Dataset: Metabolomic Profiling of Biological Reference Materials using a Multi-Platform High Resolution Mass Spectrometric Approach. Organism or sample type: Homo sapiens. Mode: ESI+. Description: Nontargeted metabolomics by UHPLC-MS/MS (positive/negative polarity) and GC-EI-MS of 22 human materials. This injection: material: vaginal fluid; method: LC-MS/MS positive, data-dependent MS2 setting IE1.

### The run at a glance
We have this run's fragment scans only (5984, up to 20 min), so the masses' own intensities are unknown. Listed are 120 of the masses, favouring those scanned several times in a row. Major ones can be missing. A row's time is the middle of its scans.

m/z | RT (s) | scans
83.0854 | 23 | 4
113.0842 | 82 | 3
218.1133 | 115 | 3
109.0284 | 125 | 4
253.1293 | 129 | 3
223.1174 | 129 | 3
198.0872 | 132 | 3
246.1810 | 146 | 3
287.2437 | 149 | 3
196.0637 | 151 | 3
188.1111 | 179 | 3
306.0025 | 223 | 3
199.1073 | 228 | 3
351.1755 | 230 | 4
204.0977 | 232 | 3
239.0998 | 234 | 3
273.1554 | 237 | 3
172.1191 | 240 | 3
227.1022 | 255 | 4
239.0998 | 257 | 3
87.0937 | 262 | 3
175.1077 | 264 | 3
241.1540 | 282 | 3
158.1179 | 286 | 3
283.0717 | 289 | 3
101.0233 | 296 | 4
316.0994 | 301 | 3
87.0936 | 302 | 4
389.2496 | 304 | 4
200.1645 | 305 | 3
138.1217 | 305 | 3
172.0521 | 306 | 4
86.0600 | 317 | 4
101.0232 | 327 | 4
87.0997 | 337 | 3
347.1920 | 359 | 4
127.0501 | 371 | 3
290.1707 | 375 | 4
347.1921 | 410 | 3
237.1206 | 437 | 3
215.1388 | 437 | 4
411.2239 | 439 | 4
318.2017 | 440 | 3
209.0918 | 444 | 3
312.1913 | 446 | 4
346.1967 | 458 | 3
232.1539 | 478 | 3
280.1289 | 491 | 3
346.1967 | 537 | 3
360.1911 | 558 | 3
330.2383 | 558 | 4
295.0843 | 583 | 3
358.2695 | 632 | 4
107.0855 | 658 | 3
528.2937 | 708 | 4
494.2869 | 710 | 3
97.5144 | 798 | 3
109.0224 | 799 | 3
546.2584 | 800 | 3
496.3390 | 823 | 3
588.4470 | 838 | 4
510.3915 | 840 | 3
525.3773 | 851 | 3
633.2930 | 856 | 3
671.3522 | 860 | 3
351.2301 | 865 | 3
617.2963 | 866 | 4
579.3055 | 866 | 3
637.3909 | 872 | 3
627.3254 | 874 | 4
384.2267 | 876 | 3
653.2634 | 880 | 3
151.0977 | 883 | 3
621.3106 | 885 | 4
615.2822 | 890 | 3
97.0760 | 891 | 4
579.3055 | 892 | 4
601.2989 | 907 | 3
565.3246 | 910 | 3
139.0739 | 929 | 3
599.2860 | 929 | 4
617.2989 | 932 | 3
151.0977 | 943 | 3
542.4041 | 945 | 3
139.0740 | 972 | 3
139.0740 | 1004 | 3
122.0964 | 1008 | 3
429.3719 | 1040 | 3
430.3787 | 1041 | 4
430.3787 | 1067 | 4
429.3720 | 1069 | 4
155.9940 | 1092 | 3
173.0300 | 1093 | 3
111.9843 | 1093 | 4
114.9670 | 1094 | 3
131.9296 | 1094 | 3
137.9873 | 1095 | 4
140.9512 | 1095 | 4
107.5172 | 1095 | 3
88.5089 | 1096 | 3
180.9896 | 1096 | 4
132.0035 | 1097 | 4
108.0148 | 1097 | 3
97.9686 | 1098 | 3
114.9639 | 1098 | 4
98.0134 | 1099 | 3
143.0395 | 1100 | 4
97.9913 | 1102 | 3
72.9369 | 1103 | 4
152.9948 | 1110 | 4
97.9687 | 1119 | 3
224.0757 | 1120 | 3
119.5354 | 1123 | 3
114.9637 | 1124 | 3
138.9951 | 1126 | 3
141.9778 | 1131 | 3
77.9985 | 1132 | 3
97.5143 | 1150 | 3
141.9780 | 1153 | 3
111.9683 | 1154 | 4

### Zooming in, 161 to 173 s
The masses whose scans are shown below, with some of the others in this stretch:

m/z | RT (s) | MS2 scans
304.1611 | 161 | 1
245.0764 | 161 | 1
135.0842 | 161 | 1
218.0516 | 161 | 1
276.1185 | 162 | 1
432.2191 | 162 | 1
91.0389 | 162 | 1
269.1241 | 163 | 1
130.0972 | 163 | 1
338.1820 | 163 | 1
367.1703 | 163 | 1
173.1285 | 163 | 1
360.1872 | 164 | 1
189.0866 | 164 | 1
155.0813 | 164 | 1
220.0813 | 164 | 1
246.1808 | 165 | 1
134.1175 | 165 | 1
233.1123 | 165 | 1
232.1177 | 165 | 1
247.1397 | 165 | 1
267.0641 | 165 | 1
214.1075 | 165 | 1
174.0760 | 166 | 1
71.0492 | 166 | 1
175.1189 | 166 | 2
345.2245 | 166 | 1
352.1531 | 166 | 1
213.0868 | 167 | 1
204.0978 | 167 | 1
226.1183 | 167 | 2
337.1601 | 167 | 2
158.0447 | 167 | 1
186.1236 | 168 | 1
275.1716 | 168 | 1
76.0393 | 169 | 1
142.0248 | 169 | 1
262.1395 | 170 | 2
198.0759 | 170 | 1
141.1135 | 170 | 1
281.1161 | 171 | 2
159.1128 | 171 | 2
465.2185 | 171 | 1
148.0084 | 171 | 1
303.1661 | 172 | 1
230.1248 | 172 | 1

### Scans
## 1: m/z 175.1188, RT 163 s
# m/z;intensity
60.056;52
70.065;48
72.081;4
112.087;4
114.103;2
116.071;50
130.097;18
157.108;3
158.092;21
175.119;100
Arginine, C6H14N4O2, [M+H]+, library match (level 2). SMILES N=C(N)NCCCC(N)C(=O)O.
Peak assignments: m/z 175.119 C6H15N4O2+ precursor; m/z 158.092 C6H12N3O2+ (loss of NH3); m/z 157.108 C6H13N4O+ (loss of H2O); m/z 130.097 C5H12N3O+ (loss of CH3NO); m/z 116.071 C5H10NO2+ from *CCCC(N)C(=O)O; m/z 114.103 C5H12N3+ (loss of CH3NO2); m/z 112.087 C5H10N3+ (loss of CH5NO2); m/z 72.081 C4H10N+ (loss of C2H5N3O2); m/z 70.065 C4H8N+ (loss of C2H7N3O2)

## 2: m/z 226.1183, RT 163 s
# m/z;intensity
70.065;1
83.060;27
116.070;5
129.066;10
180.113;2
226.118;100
Ion C10H16N3O3+, likely [M+H]+ of C10H15N3O3; structure open. Confidence 0.99. Likely class: Carboxylic acids and derivatives.
Candidates for C10H15N3O3 [M+H]+, with the chance of each: NC1=NC(C(=O)N2CCCC2C(=O)O)CC1 (in silico), p=0.17; not listed, p=0.83
Peak assignments: m/z 226.118 C10H16N3O3+ precursor; m/z 180.113 C9H14N3O+ (loss of CH2O2); m/z 129.066 C5H9N2O2+ (loss of C5H7NO); m/z 116.070 C5H10NO2+ (loss of C5H6N2O); m/z 83.060 C4H7N2+ (loss of C6H9NO3)

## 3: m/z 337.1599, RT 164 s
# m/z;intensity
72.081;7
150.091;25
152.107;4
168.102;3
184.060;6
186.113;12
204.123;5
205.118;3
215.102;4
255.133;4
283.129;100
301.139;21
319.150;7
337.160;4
Ion C13H25N2O8+, likely [M+H]+ of C13H24N2O8; structure open. Confidence 0.98.
Candidates for C13H24N2O8 [M+H]+, with the chance of each: CC(C)C(NC(=O)CNC(C=O)C(O)C(O)C(O)CO)C(=O)O (in silico), p=0.07; N(alpha)-formyl-N(epsilon)-fructosyllysine, O=CNC(CCCCNCC(=O)C(O)C(O)C(O)CO)C(=O)O, p=0.03; not listed, p=0.90
Peak assignments: m/z 337.160 C13H25N2O8+ precursor; m/z 319.150 C13H23N2O7+ (loss of H2O); m/z 301.139 C13H21N2O6+ (loss of 2 H2O); m/z 283.129 C13H19N2O5+ (loss of 3 H2O); m/z 255.133 C12H19N2O4+; m/z 215.102 C9H15N2O4+ (loss of C4H10O4); m/z 204.123 C9H18NO4+ (loss of C4H7NO4); m/z 186.113 C9H16NO3+ (loss of C4H9NO5); m/z 184.060 C8H10NO4+; m/z 152.107 C9H14NO+ (loss of C4H11NO7); m/z 150.091 C9H12NO+; m/z 72.081 C4H10N+

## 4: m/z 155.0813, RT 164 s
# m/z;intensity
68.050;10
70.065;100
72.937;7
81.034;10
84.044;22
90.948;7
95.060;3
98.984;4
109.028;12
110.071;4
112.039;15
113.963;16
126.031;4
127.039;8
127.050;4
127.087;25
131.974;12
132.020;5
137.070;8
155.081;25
The ion is C7H11N2O2+. Confidence 0.99.
Candidates for C7H10N2O2 [M+H]+, with the chance of each: Cyclo-prolylglycine, O=C1NCC(=O)N2CCCC12, p=0.20; 3-prop-2-enylpiperazine-2,5-dione, C=CCC1NC(=O)CNC1=O, p=0.05; not listed, p=0.75
Peak assignments: m/z 155.081 C7H11N2O2+ precursor; m/z 137.070 C7H9N2O+ (loss of H2O); m/z 127.087 C6H11N2O+ (loss of CO); m/z 112.039 C5H6NO2+ (loss of C2H5N); m/z 109.028 C6H5O2+ (loss of CH6N2); m/z 84.044 C4H6NO+ (loss of C3H5NO); m/z 81.034 C5H5O+ (loss of C2H6N2O); m/z 70.065 C4H8N+ (loss of C3H3NO2); m/z 68.050 C4H6N+ (loss of C3H5NO2)

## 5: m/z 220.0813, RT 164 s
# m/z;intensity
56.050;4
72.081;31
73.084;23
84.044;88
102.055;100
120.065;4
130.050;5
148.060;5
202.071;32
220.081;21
Ion C8H14NO6+, likely [M+H]+ of C8H13NO6; structure open. Confidence 0.96.
Candidates for C8H13NO6 [M+H]+, with the chance of each: CC(OC(=O)C(N)CCC(=O)O)C(=O)O (in silico), p=0.12; 4-amino-5-(2-hydroxypropanoyloxy)-5-oxopentanoic acid, CC(O)C(=O)OC(=O)C(N)CCC(=O)O, p=0.06; N-lactoylglutamic acid, CC(O)C(=O)NC(CCC(=O)O)C(=O)O, p=0.03; not listed, p=0.79
Peak assignments: m/z 220.081 C8H14NO6+ precursor; m/z 202.071 C8H12NO5+ (loss of H2O); m/z 148.060 C5H10NO4+ (loss of C3H4O2); m/z 130.050 C5H8NO3+ (loss of C3H6O3); m/z 120.065 C4H10NO3+ (loss of C4H4O3); m/z 102.055 C4H8NO2+ (loss of C4H6O4); m/z 84.044 C4H6NO+ (loss of C4H8O5); m/z 72.081 C4H10N+ (loss of C4H4O6)

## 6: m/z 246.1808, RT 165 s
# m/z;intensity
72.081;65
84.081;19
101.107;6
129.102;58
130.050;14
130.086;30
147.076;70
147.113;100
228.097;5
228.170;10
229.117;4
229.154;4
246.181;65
Level 3: related to the [M+H]+ ion of Lysyl-Isoleucine, CCC(C)C(NC(=O)C(N)CCCCN)C(=O)O, with -CH2 (-14.0157 Da). So [M+H]+ of C11H23N3O3. The formula is firmer than the structure.
Peak assignments: m/z 246.181 C11H24N3O3+ precursor; m/z 229.154 C11H21N2O3+ (loss of NH3); m/z 228.170 C11H22N3O2+ (loss of H2O); m/z 147.113 C6H15N2O2+ (loss of C5H9NO); m/z 147.076 C5H11N2O3+ (loss of C6H13N); m/z 130.086 C6H12NO2+ (loss of C5H12N2O); m/z 130.050 C5H8NO3+ (loss of C6H16N2); m/z 129.102 C6H13N2O+ (loss of C5H11NO2); m/z 101.107 C5H13N2+ (loss of C6H11NO3); m/z 84.081 C5H10N+ (loss of C6H14N2O3); m/z 72.081 C4H10N+ (loss of C7H14N2O3)

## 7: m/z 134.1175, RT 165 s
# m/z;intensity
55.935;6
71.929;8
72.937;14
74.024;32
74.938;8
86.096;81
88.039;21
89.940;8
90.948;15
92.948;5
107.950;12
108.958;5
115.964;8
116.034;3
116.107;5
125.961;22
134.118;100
Ion C6H16NO2+, likely [M+H]+ of C6H15NO2; structure open.

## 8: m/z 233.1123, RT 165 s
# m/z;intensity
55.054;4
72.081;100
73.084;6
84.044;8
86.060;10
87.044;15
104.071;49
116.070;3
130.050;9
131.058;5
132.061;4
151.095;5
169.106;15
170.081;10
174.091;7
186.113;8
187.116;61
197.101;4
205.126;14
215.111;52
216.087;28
[M+H]+ of C9H16N2O5; a weak lead is H-val-asp-oh, CC(C)C(N)C(=O)NC(CC(=O)O)C(=O)O or something close to it. Confidence 0.57. Likely class: Carboxylic acids and derivatives. This scan alone may not settle the call.
Peak assignments: m/z 216.087 C9H14NO5+ (loss of NH3); m/z 170.081 C8H12NO3+ (loss of CH5NO2); m/z 130.050 C5H8NO3+ (loss of C4H9NO2); m/z 104.071 C4H10NO2+ (loss of C5H7NO3); m/z 87.044 C4H7O2+ (loss of C5H10N2O3); m/z 86.060 C4H8NO+ (loss of C5H9NO4); m/z 84.044 C4H6NO+ (loss of C5H11NO4); m/z 72.081 C4H10N+ (loss of C5H7NO5)

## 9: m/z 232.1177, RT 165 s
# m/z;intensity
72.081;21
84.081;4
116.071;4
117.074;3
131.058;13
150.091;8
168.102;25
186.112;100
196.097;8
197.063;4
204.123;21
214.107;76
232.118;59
The ion is C10H18NO5+. Confidence 0.99.
Candidates, with the chance of each: CC(C)C(NCC(=O)C(O)C(O)CO)C(=O)O as [M+H-H2O]+, p=0.08; CC(C)C(C(=O)O)N1CC(O)CC1C(=O)O as [M+H]+, p=0.05; not listed, p=0.87
Peak assignments: m/z 232.118 C10H18NO5+ precursor; m/z 214.107 C10H16NO4+ (loss of H2O); m/z 204.123 C9H18NO4+ (loss of CO); m/z 196.097 C10H14NO3+ (loss of 2 H2O); m/z 186.112 C9H16NO3+ (loss of CH2O2); m/z 168.102 C9H14NO2+ (loss of CH2O2 + H2O); m/z 150.091 C9H12NO+; m/z 72.081 C4H10N+ (loss of C6H8O5)

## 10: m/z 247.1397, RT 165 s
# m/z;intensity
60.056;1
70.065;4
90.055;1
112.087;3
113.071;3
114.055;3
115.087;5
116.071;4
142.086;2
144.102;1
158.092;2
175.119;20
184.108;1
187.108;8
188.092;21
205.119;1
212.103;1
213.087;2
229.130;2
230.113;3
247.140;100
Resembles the [M+H]+ spectrum of a known compound (CCC(=O)NC(CCCN=C(N)N)C(=O)O, m/z 231.1452); the precursor differs by +O. So [M+H]+ of C9H18N4O4. Probably an extra oxygen (hydroxylated or oxidized form); the site is not known. The formula is firmer than the structure.
Peak assignments: m/z 247.140 C9H19N4O4+ precursor; m/z 230.113 C9H16N3O4+ (loss of NH3); m/z 229.130 C9H17N4O3+ (loss of H2O); m/z 212.103 C9H14N3O3+ (loss of H2O + NH3); m/z 205.119 C8H17N2O4+ (loss of CH2N2); m/z 188.092 C8H14NO4+ (loss of CH5N3); m/z 187.108 C8H15N2O3+ (loss of CH4N2O); m/z 184.108 C8H14N3O2+ (loss of CH5NO2); m/z 175.119 C6H15N4O2+ (loss of C3H4O2); m/z 158.092 C6H12N3O2+ (loss of C3H7NO2); m/z 144.102 C7H14NO2+ (loss of C2H5N3O2); m/z 142.086 C7H12NO2+ (loss of C2H7N3O2); m/z 116.071 C5H10NO2+ (loss of C4H9N3O2); m/z 115.087 C5H11N2O+ (loss of C4H8N2O3); m/z 113.071 C5H9N2O+ (loss of C4H10N2O3); m/z 112.087 C5H10N3+ (loss of C4H9NO4); m/z 90.055 C3H8NO2+ (loss of C6H11N3O2); m/z 70.065 C4H8N+ (loss of C5H11N3O4)

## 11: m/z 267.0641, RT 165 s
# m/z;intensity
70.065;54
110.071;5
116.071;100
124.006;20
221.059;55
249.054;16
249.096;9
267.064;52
[M+H]+ of C8H14N2O6S; probably 1-(2-amino-3-sulfopropanoyl)pyrrolidine-2-carboxylic acid, NC(CS(=O)(=O)O)C(=O)N1CCCC1C(=O)O or a near isomer. Confidence 0.80.
Peak assignments: m/z 267.064 C8H15N2O6S+ precursor; m/z 249.054 C8H13N2O5S+ (loss of H2O); m/z 221.059 C7H13N2O4S+ (loss of CH2O2); m/z 124.006 C2H6NO3S+ (loss of C6H9NO3); m/z 116.071 C5H10NO2+ (loss of C3H5NO4S); m/z 70.065 C4H8N+ (loss of C4H7NO6S)

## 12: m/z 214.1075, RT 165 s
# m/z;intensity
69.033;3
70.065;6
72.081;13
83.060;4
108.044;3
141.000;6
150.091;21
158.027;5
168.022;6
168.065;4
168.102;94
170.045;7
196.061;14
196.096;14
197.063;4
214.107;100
The ion is C10H16NO4+. Confidence 1.00.
Peak assignments: m/z 214.107 C10H16NO4+ precursor; m/z 170.045 C7H8NO4+ (loss of C3H8); m/z 168.102 C9H14NO2+ (loss of CH2O2); m/z 150.091 C9H12NO+ (loss of CH2O2 + H2O); m/z 72.081 C4H10N+ (loss of C6H6O4); m/z 70.065 C4H8N+ (loss of C6H8O4)

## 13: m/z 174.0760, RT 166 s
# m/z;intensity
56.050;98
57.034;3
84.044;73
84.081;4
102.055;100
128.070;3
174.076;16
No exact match. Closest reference: 3-hydroxybutyroyl GABA, CC(O)CC(=O)NCCCC(=O)O ([M+H-H2O]+ 172.0968), shifted by +1.9793 (+O -CH2). That gives C7H12NO4+. The scaffold is a hypothesis.
Peak assignments: m/z 174.076 C7H12NO4+ precursor; m/z 128.070 C6H10NO2+ (loss of CH2O2); m/z 102.055 C4H8NO2+ (loss of C3H4O2); m/z 84.081 C5H10N+ (loss of C2H2O4); m/z 84.044 C4H6NO+ (loss of C3H6O3); m/z 57.034 C3H5O+ (loss of C4H7NO3); m/z 56.050 C3H6N+ (loss of C4H6O4)

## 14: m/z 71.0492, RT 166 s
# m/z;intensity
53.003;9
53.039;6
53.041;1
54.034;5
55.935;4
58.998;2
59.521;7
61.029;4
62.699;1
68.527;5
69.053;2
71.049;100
Tentative composition C4H7O+. This scan alone may not settle the call.

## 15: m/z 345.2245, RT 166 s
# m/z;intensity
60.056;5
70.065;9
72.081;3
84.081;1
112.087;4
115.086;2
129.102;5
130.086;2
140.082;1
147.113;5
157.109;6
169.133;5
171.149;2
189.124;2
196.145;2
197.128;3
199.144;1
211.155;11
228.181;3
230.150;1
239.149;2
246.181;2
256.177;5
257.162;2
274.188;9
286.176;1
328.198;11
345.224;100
[M+H]+ of C14H28N6O4; a weak lead is Arg-Val-Ala, CC(NC(=O)C(NC(=O)C(N)CCCN=C(N)N)C(C)C)C(=O)O or something close to it. Confidence 0.51.
Candidates for C14H28N6O4 [M+H]+, with the chance of each: Arg-Val-Ala, CC(NC(=O)C(NC(=O)C(N)CCCN=C(N)N)C(C)C)C(=O)O, p=0.35; not listed, p=0.65
Peak assignments: m/z 345.224 C14H29N6O4+ precursor; m/z 328.198 C14H26N5O4+ (loss of NH3); m/z 286.176 C13H24N3O4+ (loss of CH5N3); m/z 274.188 C11H24N5O3+ (loss of C3H5NO); m/z 257.162 C11H21N4O3+ (loss of C3H8N2O); m/z 256.177 C11H22N5O2+ (loss of C3H7NO2); m/z 246.181 C11H24N3O3+ (loss of C3H5N3O); m/z 230.150 C10H20N3O3+ (loss of C4H9N3O); m/z 228.181 C10H22N5O+ (loss of C4H7NO3); m/z 211.155 C10H19N4O+ (loss of C4H10N2O3); m/z 199.144 C10H19N2O2+ (loss of C4H10N4O2); m/z 197.128 C10H17N2O2+ (loss of C4H12N4O2); m/z 196.145 C10H18N3O+ (loss of C4H11N3O3); m/z 189.124 C8H17N2O3+ (loss of C6H12N4O); m/z 171.149 C9H19N2O+ (loss of C5H10N4O3); m/z 169.133 C9H17N2O+ (loss of C5H12N4O3); m/z 157.109 C6H13N4O+ (loss of C8H16N2O3); m/z 147.113 C6H15N2O2+ (loss of C8H14N4O2); m/z 140.082 C6H10N3O+; m/z 130.086 C6H12NO2+; m/z 129.102 C6H13N2O+; m/z 115.086 C5H11N2O+; m/z 112.087 C5H10N3+; m/z 84.081 C5H10N+; m/z 72.081 C4H10N+; m/z 70.065 C4H8N+

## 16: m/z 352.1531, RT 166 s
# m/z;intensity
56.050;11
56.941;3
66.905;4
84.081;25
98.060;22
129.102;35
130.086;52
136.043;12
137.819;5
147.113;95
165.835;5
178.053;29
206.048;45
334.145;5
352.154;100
Ion C13H26N3O6S+, likely [M+H]+ of C13H25N3O6S; structure open. Confidence 0.82.
Candidates for C13H25N3O6S [M+H]+, with the chance of each: CC(=O)NC(CCS(C)(=O)=O)C(=O)NC(CCCCN)C(=O)O, p=0.44; not listed, p=0.56
Peak assignments: m/z 352.154 C13H26N3O6S+ precursor; m/z 206.048 C7H12NO4S+ (loss of C6H14N2O2); m/z 178.053 C6H12NO3S+ (loss of C7H14N2O3); m/z 147.113 C6H15N2O2+; m/z 136.043 C4H10NO2S+; m/z 130.086 C6H12NO2+; m/z 129.102 C6H13N2O+; m/z 98.060 C5H8NO+; m/z 84.081 C5H10N+; m/z 56.050 C3H6N+

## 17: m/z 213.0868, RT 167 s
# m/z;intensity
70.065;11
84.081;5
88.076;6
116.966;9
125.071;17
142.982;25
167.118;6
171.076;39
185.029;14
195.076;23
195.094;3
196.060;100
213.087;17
The ion is C9H13N2O4+. Confidence 0.99.
Peak assignments: m/z 213.087 C9H13N2O4+ precursor; m/z 196.060 C9H10NO4+ (loss of NH3); m/z 195.076 C9H11N2O3+ (loss of H2O); m/z 171.076 C7H11N2O3+ (loss of C2H2O); m/z 125.071 C6H9N2O+ (loss of C3H4O3); m/z 88.076 C4H10NO+ (loss of C5H3NO3); m/z 84.081 C5H10N+ (loss of C4H3NO4); m/z 70.065 C4H8N+ (loss of C5H5NO4)

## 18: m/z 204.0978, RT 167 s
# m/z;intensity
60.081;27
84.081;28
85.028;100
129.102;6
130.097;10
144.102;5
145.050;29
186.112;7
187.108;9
Tentative composition C7H14N3O4+. This ion alone may not settle the call. Confidence 0.80.
Peak assignments: m/z 145.050 C6H9O4+ (loss of CH5N3); m/z 130.097 C5H12N3O+ (loss of C2H2O3); m/z 129.102 C6H13N2O+ (loss of CHNO3); m/z 85.028 C4H5O2+ (loss of C3H9N3O2); m/z 84.081 C5H10N+ (loss of C2H4N2O4); m/z 60.081 C3H10N+ (loss of C4H4N2O4)

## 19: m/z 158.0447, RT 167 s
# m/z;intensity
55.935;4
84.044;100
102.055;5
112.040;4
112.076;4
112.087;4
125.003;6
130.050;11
The ion is C6H8NO4+. Confidence 0.93.
Candidates, with the chance of each: 2-amino-5-formyloxy-5-oxopentanoic acid, NC(CCC(=O)OC=O)C(=O)O as [M+H-H2O]+, p=0.18; 2-oxo-2-(5-oxopyrrolidin-2-yl)acetic acid, O=C1CCC(C(=O)C(=O)O)N1 as [M+H]+, p=0.04; not listed, p=0.78
Peak assignments: m/z 130.050 C5H8NO3+ (loss of CO); m/z 102.055 C4H8NO2+ (loss of C2O2); m/z 84.044 C4H6NO+ (loss of C2H2O3)

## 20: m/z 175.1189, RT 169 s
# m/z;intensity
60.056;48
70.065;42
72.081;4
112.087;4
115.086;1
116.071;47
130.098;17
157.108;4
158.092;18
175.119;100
Putatively Arginine (C6H14N4O2, [M+H]+): N=C(N)NCCCC(N)C(=O)O.
Peak assignments: m/z 175.119 C6H15N4O2+ precursor; m/z 158.092 C6H12N3O2+ (loss of NH3); m/z 157.108 C6H13N4O+ (loss of H2O); m/z 130.098 C5H12N3O+ (loss of CH3NO); m/z 116.071 C5H10NO2+ from *CCCC(N)C(=O)O; m/z 115.086 C5H11N2O+ (loss of CH4N2O); m/z 112.087 C5H10N3+ (loss of CH5NO2); m/z 72.081 C4H10N+ (loss of C2H5N3O2); m/z 70.065 C4H8N+ (loss of C2H7N3O2)

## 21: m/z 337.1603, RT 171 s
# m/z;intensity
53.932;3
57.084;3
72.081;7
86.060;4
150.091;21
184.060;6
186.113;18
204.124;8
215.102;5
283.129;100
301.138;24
Ion C13H25N2O8+, likely [M+H]+ of C13H24N2O8; structure open. Confidence 0.95.
Candidates for C13H24N2O8 [M+H]+, with the chance of each: CC(C)C(NC(=O)CNC(C=O)C(O)C(O)C(O)CO)C(=O)O (in silico), p=0.07; N(alpha)-formyl-N(epsilon)-fructosyllysine, O=CNC(CCCCNCC(=O)C(O)C(O)C(O)CO)C(=O)O, p=0.03; not listed, p=0.90
Peak assignments: m/z 301.138 C13H21N2O6+ (loss of 2 H2O); m/z 283.129 C13H19N2O5+ (loss of 3 H2O); m/z 215.102 C9H15N2O4+ (loss of C4H10O4); m/z 204.124 C9H18NO4+ (loss of C4H7NO4); m/z 186.113 C9H16NO3+ (loss of C4H9NO5); m/z 184.060 C8H10NO4+; m/z 150.091 C9H12NO+; m/z 72.081 C4H10N+

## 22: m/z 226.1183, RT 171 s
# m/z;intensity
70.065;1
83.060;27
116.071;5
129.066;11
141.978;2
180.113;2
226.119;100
Ion C10H16N3O3+, likely [M+H]+ of C10H15N3O3; structure open. Confidence 0.99. Likely class: Carboxylic acids and derivatives.
Candidates for C10H15N3O3 [M+H]+, with the chance of each: NC1=NC(C(=O)N2CCCC2C(=O)O)CC1 (in silico), p=0.17; not listed, p=0.83
Peak assignments: m/z 226.119 C10H16N3O3+ precursor; m/z 180.113 C9H14N3O+ (loss of CH2O2); m/z 129.066 C5H9N2O2+ (loss of C5H7NO); m/z 116.071 C5H10NO2+ (loss of C5H6N2O); m/z 83.060 C4H7N2+ (loss of C6H9NO3); m/z 70.065 C4H8N+ (loss of C6H8N2O3)

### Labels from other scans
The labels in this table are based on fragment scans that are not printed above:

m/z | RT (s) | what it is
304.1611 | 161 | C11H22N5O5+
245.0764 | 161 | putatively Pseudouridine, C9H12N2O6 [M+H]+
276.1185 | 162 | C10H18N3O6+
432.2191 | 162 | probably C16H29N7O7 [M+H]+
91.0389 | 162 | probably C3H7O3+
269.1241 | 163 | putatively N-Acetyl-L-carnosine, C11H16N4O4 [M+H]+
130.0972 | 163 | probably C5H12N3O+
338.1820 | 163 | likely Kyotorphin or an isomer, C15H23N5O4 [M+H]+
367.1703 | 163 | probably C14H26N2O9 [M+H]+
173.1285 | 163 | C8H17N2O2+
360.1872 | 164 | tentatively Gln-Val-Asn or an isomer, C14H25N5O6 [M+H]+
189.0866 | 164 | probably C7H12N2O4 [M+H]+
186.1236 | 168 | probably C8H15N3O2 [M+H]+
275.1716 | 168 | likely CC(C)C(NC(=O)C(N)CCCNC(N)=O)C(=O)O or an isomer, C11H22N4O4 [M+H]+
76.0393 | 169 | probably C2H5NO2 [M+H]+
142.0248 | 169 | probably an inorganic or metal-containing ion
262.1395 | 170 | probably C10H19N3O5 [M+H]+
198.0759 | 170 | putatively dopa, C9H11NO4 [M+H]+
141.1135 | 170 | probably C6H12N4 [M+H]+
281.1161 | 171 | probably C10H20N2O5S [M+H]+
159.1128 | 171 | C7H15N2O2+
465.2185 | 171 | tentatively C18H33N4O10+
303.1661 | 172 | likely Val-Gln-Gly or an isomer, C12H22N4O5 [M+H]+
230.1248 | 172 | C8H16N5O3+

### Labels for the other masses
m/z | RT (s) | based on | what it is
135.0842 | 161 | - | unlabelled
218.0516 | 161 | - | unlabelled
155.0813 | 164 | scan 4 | C7H11N2O2+
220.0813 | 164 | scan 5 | probably C8H13NO6 [M+H]+
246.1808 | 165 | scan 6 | probably C11H23N3O3 [M+H]+
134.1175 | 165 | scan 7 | probably C6H15NO2 [M+H]+
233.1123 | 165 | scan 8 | tentatively H-val-asp-oh or an isomer, C9H16N2O5 [M+H]+
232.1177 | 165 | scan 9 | C10H18NO5+
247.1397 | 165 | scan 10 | probably C9H18N4O4 [M+H]+
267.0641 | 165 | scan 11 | likely 1-(2-amino-3-sulfopropanoyl)pyrrolidine-2-carboxylic acid or an isomer, C8H14N2O6S [M+H]+
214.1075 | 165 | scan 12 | C10H16NO4+
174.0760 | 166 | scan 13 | C7H12NO4+
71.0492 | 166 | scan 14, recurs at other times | tentatively C4H7O+ (perhaps background, or a peak's tail)
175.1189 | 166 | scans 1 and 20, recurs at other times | putatively Arginine, C6H14N4O2 [M+H]+ (perhaps background, or a peak's tail)
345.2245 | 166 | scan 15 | tentatively Arg-Val-Ala or an isomer, C14H28N6O4 [M+H]+
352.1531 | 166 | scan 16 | probably C13H25N3O6S [M+H]+
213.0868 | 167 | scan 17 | C9H13N2O4+
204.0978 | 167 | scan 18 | tentatively C7H14N3O4+
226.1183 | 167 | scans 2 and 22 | probably C10H15N3O3 [M+H]+
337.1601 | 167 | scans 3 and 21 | probably C13H24N2O8 [M+H]+
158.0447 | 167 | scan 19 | C6H8NO4+
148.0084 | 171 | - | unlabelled